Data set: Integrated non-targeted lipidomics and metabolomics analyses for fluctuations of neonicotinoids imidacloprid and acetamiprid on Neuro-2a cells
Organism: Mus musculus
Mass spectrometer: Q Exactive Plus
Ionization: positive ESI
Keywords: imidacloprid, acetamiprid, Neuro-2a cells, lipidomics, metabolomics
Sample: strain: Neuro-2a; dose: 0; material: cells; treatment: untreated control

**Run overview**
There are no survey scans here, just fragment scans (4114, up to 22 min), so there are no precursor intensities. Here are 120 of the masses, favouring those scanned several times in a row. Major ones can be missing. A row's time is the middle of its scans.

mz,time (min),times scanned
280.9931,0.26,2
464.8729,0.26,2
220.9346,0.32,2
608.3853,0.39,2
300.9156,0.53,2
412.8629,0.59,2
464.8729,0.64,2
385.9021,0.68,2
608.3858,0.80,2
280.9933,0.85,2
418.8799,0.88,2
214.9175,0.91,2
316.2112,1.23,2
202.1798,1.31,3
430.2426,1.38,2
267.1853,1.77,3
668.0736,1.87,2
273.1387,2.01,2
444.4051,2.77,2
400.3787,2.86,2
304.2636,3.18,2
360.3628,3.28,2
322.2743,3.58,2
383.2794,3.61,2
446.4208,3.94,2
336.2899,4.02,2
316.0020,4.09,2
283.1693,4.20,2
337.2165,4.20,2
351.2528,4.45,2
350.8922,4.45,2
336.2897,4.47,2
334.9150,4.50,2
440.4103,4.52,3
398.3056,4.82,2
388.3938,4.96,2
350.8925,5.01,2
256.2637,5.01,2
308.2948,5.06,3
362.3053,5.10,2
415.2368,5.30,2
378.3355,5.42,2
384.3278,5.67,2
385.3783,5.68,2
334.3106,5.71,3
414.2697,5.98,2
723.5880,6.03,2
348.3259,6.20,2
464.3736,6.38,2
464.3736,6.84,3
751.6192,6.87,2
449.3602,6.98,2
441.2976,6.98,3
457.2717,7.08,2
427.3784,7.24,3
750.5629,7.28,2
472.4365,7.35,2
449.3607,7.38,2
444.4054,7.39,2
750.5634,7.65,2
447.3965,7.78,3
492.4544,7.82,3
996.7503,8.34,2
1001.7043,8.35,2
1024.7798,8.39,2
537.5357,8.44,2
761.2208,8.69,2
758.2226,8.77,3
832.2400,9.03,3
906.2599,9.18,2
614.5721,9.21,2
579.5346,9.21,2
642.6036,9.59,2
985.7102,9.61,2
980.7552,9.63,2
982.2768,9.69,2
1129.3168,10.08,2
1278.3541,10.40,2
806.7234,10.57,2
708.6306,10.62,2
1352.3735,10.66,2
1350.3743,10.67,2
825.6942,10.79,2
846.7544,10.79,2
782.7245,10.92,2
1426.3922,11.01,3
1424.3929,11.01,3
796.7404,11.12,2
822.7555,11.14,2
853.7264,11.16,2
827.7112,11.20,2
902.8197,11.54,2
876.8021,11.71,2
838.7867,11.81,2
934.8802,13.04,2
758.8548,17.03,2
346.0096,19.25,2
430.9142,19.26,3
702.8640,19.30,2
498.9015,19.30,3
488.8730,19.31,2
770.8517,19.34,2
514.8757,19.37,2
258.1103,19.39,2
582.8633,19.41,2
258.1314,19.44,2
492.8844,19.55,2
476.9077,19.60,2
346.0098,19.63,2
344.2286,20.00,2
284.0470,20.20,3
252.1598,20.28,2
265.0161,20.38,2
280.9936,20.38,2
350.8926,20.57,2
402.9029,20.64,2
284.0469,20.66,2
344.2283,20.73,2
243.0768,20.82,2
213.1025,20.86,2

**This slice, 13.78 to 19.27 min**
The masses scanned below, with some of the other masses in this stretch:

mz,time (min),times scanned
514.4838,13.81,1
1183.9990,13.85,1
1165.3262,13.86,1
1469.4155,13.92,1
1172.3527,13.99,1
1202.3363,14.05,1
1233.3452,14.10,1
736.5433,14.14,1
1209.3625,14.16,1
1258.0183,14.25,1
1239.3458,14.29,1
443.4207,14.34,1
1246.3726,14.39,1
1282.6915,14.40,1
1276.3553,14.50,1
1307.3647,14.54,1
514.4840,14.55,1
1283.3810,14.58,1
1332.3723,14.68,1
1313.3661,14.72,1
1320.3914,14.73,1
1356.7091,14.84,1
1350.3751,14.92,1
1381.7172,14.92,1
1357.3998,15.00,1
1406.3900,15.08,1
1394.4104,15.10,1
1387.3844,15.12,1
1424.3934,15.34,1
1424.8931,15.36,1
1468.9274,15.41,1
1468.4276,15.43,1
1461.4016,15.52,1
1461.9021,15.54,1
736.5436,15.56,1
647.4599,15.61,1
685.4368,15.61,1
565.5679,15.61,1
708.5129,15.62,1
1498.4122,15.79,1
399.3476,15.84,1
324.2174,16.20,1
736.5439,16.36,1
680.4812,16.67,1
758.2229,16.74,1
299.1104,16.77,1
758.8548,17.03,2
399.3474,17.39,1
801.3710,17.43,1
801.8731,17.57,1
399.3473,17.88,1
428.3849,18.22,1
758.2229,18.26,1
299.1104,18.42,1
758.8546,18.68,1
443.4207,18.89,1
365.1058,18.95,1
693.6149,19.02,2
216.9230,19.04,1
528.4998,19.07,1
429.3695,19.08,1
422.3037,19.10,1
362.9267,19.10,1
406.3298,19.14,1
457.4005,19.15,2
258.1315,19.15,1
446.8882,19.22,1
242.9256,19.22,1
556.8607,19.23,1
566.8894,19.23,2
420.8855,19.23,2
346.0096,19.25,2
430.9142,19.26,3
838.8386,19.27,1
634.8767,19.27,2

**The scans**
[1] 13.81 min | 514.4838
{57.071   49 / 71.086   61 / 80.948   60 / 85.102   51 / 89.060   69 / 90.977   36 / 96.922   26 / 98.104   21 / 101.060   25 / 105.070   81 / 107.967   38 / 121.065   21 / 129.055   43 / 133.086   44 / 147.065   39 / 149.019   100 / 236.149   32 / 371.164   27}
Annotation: By mass alone: 121.065 C8H9O+, 105.070 C8H9+, 101.060 C5H9O2+, 89.060 C4H9O2+, 85.102 C6H13+, 71.086 C5H11+, 57.071 C4H9+.

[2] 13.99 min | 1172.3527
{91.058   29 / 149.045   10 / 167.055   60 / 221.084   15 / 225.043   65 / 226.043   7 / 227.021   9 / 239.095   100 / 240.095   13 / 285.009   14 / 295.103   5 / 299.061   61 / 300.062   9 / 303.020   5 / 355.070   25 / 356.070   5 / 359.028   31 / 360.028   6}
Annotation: Likely siloxane background ion. (p = 0.95)

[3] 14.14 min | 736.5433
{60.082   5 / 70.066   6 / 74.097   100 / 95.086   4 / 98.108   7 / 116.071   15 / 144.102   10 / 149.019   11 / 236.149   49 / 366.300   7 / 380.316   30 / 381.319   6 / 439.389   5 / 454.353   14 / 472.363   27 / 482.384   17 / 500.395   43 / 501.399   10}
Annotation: By mass alone: 116.071 C5H10NO2+, 74.097 C4H12N+, 70.066 C4H8N+.

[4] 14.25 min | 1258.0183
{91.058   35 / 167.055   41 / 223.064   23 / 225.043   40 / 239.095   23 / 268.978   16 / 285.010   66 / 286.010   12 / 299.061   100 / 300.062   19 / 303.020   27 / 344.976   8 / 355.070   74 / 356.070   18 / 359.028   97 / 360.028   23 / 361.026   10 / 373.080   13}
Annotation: Likely siloxane background ion. (p = 0.95)

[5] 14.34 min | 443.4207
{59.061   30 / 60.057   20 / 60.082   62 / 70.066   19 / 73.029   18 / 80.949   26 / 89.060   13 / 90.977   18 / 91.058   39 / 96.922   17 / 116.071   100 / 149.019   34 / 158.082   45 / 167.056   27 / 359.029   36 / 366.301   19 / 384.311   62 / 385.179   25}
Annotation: By mass alone: 158.082 C7H12NO3+, 116.071 C5H10NO2+, 89.060 C4H9O2+, 73.029 C3H5O2+, 70.066 C4H8N+, 60.082 C3H10N+, 59.061 C2H7N2+.

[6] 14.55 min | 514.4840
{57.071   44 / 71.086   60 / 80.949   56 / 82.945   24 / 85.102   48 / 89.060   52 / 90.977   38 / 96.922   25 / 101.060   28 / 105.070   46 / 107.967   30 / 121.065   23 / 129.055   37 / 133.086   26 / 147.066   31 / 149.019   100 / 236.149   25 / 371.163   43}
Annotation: Ion formula probably C31H64NO4+. The call may need more than this one scan. (p = 0.60).
Fragment ions:
- 57.071 C4H9+
- 71.086 C5H11+
- 85.102 C6H13+
- 101.060 C5H9O2+
- 105.070 C8H9+
- 121.065 C8H9O+
- 129.055 C6H9O3+
- 147.066 C6H11O4+

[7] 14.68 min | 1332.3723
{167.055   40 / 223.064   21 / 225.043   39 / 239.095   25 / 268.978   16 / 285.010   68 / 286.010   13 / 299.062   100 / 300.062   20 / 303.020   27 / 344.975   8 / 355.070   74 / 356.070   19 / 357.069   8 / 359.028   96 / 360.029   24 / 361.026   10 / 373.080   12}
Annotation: Likely siloxane background ion. (p = 0.95)

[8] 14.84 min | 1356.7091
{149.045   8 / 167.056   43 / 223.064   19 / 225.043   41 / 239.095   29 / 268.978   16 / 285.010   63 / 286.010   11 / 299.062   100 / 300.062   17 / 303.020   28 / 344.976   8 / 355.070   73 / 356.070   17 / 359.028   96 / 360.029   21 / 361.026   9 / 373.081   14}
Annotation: Likely siloxane background ion. (p = 0.95)

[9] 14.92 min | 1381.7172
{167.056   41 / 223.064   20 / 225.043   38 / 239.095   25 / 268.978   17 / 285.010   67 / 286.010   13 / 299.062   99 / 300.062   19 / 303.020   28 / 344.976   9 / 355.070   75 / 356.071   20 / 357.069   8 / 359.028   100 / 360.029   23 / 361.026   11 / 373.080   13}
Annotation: Likely siloxane background ion. (p = 0.95)

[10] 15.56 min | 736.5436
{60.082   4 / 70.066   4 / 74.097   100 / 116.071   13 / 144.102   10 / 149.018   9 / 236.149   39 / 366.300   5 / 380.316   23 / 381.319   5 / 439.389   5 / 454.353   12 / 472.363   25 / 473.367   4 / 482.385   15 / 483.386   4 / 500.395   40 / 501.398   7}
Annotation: By mass alone: 116.071 C5H10NO2+, 74.097 C4H12N+.

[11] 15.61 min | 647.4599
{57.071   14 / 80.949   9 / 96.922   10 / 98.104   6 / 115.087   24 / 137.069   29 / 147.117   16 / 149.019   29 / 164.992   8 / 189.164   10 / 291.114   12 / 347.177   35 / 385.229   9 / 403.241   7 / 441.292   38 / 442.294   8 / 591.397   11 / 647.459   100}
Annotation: By mass alone: 147.117 C11H15+, 115.087 C5H11N2O+, 57.071 C4H9+.

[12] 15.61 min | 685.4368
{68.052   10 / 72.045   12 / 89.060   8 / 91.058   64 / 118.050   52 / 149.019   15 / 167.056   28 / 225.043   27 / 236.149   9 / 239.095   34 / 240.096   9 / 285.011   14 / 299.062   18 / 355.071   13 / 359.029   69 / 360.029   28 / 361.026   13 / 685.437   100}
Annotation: Likely siloxane background ion. (p = 0.95)

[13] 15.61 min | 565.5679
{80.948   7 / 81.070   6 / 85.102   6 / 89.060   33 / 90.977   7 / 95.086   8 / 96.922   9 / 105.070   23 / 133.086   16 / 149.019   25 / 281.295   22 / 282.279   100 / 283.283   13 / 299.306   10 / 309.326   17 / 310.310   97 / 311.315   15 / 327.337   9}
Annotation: [M+H]+ of C36H72N2O2; a weak lead is N-[2-(hexadecanoylamino)ethyl]octadecanamide, CCCCCCCCCCCCCCCCCC(=O)NCCNC(=O)CCCCCCCCCCCCCCC or something close to it.

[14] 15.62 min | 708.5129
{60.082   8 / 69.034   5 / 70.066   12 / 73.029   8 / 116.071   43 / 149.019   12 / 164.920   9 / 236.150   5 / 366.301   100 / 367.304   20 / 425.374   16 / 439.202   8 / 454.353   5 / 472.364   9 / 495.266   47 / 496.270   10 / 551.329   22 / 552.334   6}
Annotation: By mass alone: 116.071 C5H10NO2+, 73.029 C3H5O2+, 70.066 C4H8N+, 69.034 C4H5O+, 60.082 C3H10N+.

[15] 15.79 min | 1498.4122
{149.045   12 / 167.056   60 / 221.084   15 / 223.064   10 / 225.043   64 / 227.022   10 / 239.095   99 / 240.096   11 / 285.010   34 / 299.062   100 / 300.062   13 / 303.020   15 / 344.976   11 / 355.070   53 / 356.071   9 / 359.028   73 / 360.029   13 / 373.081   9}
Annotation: Likely siloxane background ion. (p = 0.95)

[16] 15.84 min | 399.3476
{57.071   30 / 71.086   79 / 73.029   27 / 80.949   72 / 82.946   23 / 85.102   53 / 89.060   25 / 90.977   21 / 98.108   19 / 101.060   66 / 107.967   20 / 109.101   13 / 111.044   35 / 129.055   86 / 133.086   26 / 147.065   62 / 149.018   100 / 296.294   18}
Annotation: C24H47O4+; most likely C24H46O4 as [M+H]+. No structure assigned. (p = 0.98).
Candidates for C24H46O4 [M+H]+, with the chance of each:
- bis(7-methyloctyl) hexanedioate, CC(C)CCCCCCOC(=O)CCCCC(=O)OCCCCCCC(C)C: 0.17
- 6-(16-methylheptadecoxy)-6-oxohexanoic acid, CC(C)CCCCCCCCCCCCCCCOC(=O)CCCCC(=O)O: 0.05
- dinonyl hexanedioate, CCCCCCCCCOC(=O)CCCCC(=O)OCCCCCCCCC: 0.03
- 6-octadecoxy-6-oxohexanoic acid, CCCCCCCCCCCCCCCCCCOC(=O)CCCCC(=O)O: 0.03
- not listed: 0.72
Fragment ions:
- 57.071 C4H9+
- 71.086 C5H11+
- 73.029 C3H5O2+
- 85.102 C6H13+
- 101.060 C5H9O2+
- 109.101 C8H13+
- 111.044 C6H7O2+
- 129.055 C6H9O3+
- 147.065 C6H11O4+

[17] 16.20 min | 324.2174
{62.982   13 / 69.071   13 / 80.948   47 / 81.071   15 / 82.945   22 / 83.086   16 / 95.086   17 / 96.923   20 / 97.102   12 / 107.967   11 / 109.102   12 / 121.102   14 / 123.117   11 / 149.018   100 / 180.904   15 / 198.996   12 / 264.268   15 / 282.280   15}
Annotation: Ion formula probably C18H30NO4+. Much of the strong signal is not assigned to this ion.

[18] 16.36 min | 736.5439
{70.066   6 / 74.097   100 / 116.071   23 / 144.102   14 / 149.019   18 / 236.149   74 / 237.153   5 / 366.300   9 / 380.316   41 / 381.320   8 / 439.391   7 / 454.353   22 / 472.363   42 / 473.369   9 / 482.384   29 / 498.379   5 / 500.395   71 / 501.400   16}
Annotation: By mass alone: 116.071 C5H10NO2+, 74.097 C4H12N+, 70.066 C4H8N+.

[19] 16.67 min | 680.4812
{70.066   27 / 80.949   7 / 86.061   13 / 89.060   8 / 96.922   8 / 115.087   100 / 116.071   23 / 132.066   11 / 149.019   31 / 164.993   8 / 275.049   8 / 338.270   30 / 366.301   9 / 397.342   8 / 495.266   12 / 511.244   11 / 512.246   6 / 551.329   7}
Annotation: By mass alone: 132.066 C5H10NO3+, 116.071 C5H10NO2+, 115.087 C5H11N2O+, 89.060 C4H9O2+, 86.061 C4H8NO+, 70.066 C4H8N+.

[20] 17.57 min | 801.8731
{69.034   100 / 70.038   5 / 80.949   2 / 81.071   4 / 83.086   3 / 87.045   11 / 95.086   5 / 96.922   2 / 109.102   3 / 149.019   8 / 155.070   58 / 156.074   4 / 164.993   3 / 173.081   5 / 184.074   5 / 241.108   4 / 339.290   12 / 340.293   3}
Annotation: By mass alone: 87.045 C4H7O2+, 69.034 C4H5O+.

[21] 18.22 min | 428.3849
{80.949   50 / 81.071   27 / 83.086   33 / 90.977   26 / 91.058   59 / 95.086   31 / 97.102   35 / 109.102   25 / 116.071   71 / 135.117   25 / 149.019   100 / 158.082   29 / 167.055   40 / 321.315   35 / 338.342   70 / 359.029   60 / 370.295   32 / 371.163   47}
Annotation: By mass alone: 158.082 C7H12NO3+, 135.117 C10H15+, 116.071 C5H10NO2+, 109.102 C8H13+, 97.102 C7H13+, 95.086 C7H11+, 83.086 C6H11+, 81.071 C6H9+.

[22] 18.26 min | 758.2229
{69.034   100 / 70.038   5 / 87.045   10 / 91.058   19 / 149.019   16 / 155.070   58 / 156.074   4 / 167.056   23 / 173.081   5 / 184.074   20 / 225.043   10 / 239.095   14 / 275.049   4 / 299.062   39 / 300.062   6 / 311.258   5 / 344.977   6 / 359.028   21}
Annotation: Likely siloxane background ion. (p = 0.95)

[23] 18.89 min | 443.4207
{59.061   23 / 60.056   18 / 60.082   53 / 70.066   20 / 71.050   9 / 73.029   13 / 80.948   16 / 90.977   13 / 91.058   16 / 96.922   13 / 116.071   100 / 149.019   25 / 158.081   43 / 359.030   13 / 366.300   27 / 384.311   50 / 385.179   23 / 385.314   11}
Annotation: By mass alone: 116.071 C5H10NO2+, 73.029 C3H5O2+, 71.050 C4H7O+, 70.066 C4H8N+, 60.082 C3H10N+, 59.061 C2H7N2+.

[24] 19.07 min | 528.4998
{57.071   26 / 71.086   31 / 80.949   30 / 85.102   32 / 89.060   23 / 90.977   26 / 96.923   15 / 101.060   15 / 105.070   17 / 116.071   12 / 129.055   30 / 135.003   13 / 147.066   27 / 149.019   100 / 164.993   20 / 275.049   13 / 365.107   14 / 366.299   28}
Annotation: Ion formula probably C32H66NO4+. Another ion of the same compound would help confirm this.

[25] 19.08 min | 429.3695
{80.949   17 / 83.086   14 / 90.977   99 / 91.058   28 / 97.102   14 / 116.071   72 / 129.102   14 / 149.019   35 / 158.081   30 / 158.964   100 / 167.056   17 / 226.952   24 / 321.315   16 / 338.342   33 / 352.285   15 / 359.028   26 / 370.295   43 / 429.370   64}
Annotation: By mass alone: 116.071 C5H10NO2+, 97.102 C7H13+, 83.086 C6H11+.

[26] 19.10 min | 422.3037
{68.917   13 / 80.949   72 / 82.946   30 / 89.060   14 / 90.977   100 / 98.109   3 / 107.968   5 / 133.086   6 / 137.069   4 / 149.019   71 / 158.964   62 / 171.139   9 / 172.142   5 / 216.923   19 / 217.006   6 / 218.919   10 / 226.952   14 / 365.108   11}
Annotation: Ion formula probably C23H45KNO3+. Another ion of the same compound would help confirm this. Much of the strong signal is not assigned to this ion.

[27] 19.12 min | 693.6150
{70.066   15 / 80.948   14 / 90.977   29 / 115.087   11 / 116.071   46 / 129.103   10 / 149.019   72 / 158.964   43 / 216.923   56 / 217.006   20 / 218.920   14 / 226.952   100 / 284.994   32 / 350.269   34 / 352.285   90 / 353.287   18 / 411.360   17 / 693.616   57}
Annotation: By mass alone: 129.103 C6H13N2O+, 116.071 C5H10NO2+, 115.087 C5H11N2O+, 70.066 C4H8N+.

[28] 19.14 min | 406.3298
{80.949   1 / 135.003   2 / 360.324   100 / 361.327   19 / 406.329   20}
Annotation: C23H45NNaO3+; most likely C23H45NO3 as [M+Na]+. No structure assigned. (p = 0.72).
Candidates for C23H45NO3 [M+Na]+, with the chance of each:
- Serinolamide A, CCCCCCCCCCCCCC=CCCC(=O)N(C)C(CO)COC: 0.26
- 11-(dodecanoylamino)undecanoic acid, CCCCCCCCCCCC(=O)NCCCCCCCCCCC(=O)O: 0.03
- not listed: 0.71
Fragment ions:
- 360.324 C22H43NNaO+ (loss of CH2O2)
- 406.329 C23H45NNaO3+ (precursor)

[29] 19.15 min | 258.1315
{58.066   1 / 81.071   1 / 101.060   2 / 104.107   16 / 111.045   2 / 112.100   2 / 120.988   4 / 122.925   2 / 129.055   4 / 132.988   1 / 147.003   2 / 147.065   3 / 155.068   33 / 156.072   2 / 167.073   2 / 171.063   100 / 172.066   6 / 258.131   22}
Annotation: Ion formula probably C10H21NNaO5+. (p = 0.63).
Fragment ions:
- 104.107 C5H14NO+ (loss of C5H7NaO4)
- 155.068 C6H12NaO3+ (loss of C4H9NO2)
- 171.063 C6H12NaO4+ (loss of C4H9NO)
- 258.131 C10H21NNaO5+ (precursor)

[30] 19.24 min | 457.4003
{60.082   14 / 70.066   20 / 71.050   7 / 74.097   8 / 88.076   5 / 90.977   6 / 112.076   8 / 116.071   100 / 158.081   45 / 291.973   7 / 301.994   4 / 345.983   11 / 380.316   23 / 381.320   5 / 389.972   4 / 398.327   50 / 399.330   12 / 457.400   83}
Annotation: Tentative formulas, best first: C26H53N2O4+, score 0.57. Top candidate: [M+H]+ of C26H52N2O4. Assuming C26H53N2O4+: peaks explained: 398.327 C23H44NO4+, 380.316 C23H42NO3+, 158.081 C7H12NO3+, 116.071 C5H10NO2+, 112.076 C6H10NO+, 88.076 C4H10NO+, 74.097 C4H12N+, 71.050 C4H7O+, 70.066 C4H8N+, 60.082 C3H10N+.

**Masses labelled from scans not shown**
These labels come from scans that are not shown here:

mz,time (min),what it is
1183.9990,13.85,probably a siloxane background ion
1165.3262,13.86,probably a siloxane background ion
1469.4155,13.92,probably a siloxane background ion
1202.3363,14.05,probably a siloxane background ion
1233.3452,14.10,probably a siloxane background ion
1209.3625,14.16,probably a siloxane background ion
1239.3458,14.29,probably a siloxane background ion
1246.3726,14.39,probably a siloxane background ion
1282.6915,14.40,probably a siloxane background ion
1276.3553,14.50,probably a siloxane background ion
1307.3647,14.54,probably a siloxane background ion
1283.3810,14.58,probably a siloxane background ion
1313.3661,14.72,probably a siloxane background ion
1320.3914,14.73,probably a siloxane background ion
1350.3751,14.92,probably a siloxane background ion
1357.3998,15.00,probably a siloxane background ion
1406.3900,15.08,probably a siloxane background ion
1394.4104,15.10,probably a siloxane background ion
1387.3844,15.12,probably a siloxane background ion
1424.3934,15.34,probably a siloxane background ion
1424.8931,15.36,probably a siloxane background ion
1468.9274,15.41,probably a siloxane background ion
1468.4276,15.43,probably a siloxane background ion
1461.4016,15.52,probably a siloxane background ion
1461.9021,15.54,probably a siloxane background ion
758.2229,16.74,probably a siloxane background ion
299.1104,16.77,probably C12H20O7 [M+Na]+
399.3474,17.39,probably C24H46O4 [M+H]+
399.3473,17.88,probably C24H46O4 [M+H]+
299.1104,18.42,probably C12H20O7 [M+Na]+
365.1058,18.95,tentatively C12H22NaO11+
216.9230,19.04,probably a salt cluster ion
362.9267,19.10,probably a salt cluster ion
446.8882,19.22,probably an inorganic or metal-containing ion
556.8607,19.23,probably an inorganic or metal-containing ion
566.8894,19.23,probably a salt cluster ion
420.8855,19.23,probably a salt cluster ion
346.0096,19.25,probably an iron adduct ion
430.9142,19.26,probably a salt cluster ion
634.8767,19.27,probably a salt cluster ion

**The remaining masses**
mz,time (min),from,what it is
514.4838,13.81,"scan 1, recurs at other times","unassigned (perhaps background, or a peak's tail)"
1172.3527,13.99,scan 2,probably a siloxane background ion
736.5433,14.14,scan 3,unassigned
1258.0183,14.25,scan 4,probably a siloxane background ion
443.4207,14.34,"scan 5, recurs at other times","unassigned (perhaps background, or a peak's tail)"
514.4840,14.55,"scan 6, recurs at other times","tentatively C31H64NO4+ (perhaps background, or a peak's tail)"
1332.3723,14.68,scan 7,probably a siloxane background ion
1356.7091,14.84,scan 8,probably a siloxane background ion
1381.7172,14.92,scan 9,probably a siloxane background ion
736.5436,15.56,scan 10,unassigned
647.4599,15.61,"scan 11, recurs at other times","unassigned (perhaps background, or a peak's tail)"
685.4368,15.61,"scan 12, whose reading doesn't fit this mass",unassigned
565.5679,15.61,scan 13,"tentatively N-[2-(hexadecanoylamino)ethyl]octadecanamide or an isomer, C36H72N2O2 [M+H]+, usually a lab contaminant"
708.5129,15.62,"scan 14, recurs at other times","unassigned (perhaps background, or a peak's tail)"
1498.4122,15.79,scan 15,probably a siloxane background ion
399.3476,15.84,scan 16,probably C24H46O4 [M+H]+
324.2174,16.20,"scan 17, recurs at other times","tentatively C18H30NO4+ (the spectrum may be mixed) (perhaps background, or a peak's tail)"
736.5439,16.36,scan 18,unassigned
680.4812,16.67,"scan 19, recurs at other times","unassigned (perhaps background, or a peak's tail)"
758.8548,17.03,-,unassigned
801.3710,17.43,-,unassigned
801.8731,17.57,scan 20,unassigned
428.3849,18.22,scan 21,unassigned
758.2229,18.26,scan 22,probably a siloxane background ion
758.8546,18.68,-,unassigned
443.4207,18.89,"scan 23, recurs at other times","unassigned (perhaps background, or a peak's tail)"
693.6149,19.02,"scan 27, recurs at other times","unassigned (perhaps background, or a peak's tail)"
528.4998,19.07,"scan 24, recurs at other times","tentatively C32H66NO4+ (perhaps background, or a peak's tail)"
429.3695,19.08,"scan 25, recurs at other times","unassigned (perhaps background, or a peak's tail)"
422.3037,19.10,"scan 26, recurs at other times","tentatively C23H45KNO3+ (the spectrum may be mixed) (perhaps background, or a peak's tail)"
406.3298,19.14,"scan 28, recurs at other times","probably C23H45NO3 [M+Na]+ (perhaps background, or a peak's tail)"
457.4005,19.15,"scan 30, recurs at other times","unassigned (perhaps background, or a peak's tail)"
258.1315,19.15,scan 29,tentatively C10H21NNaO5+
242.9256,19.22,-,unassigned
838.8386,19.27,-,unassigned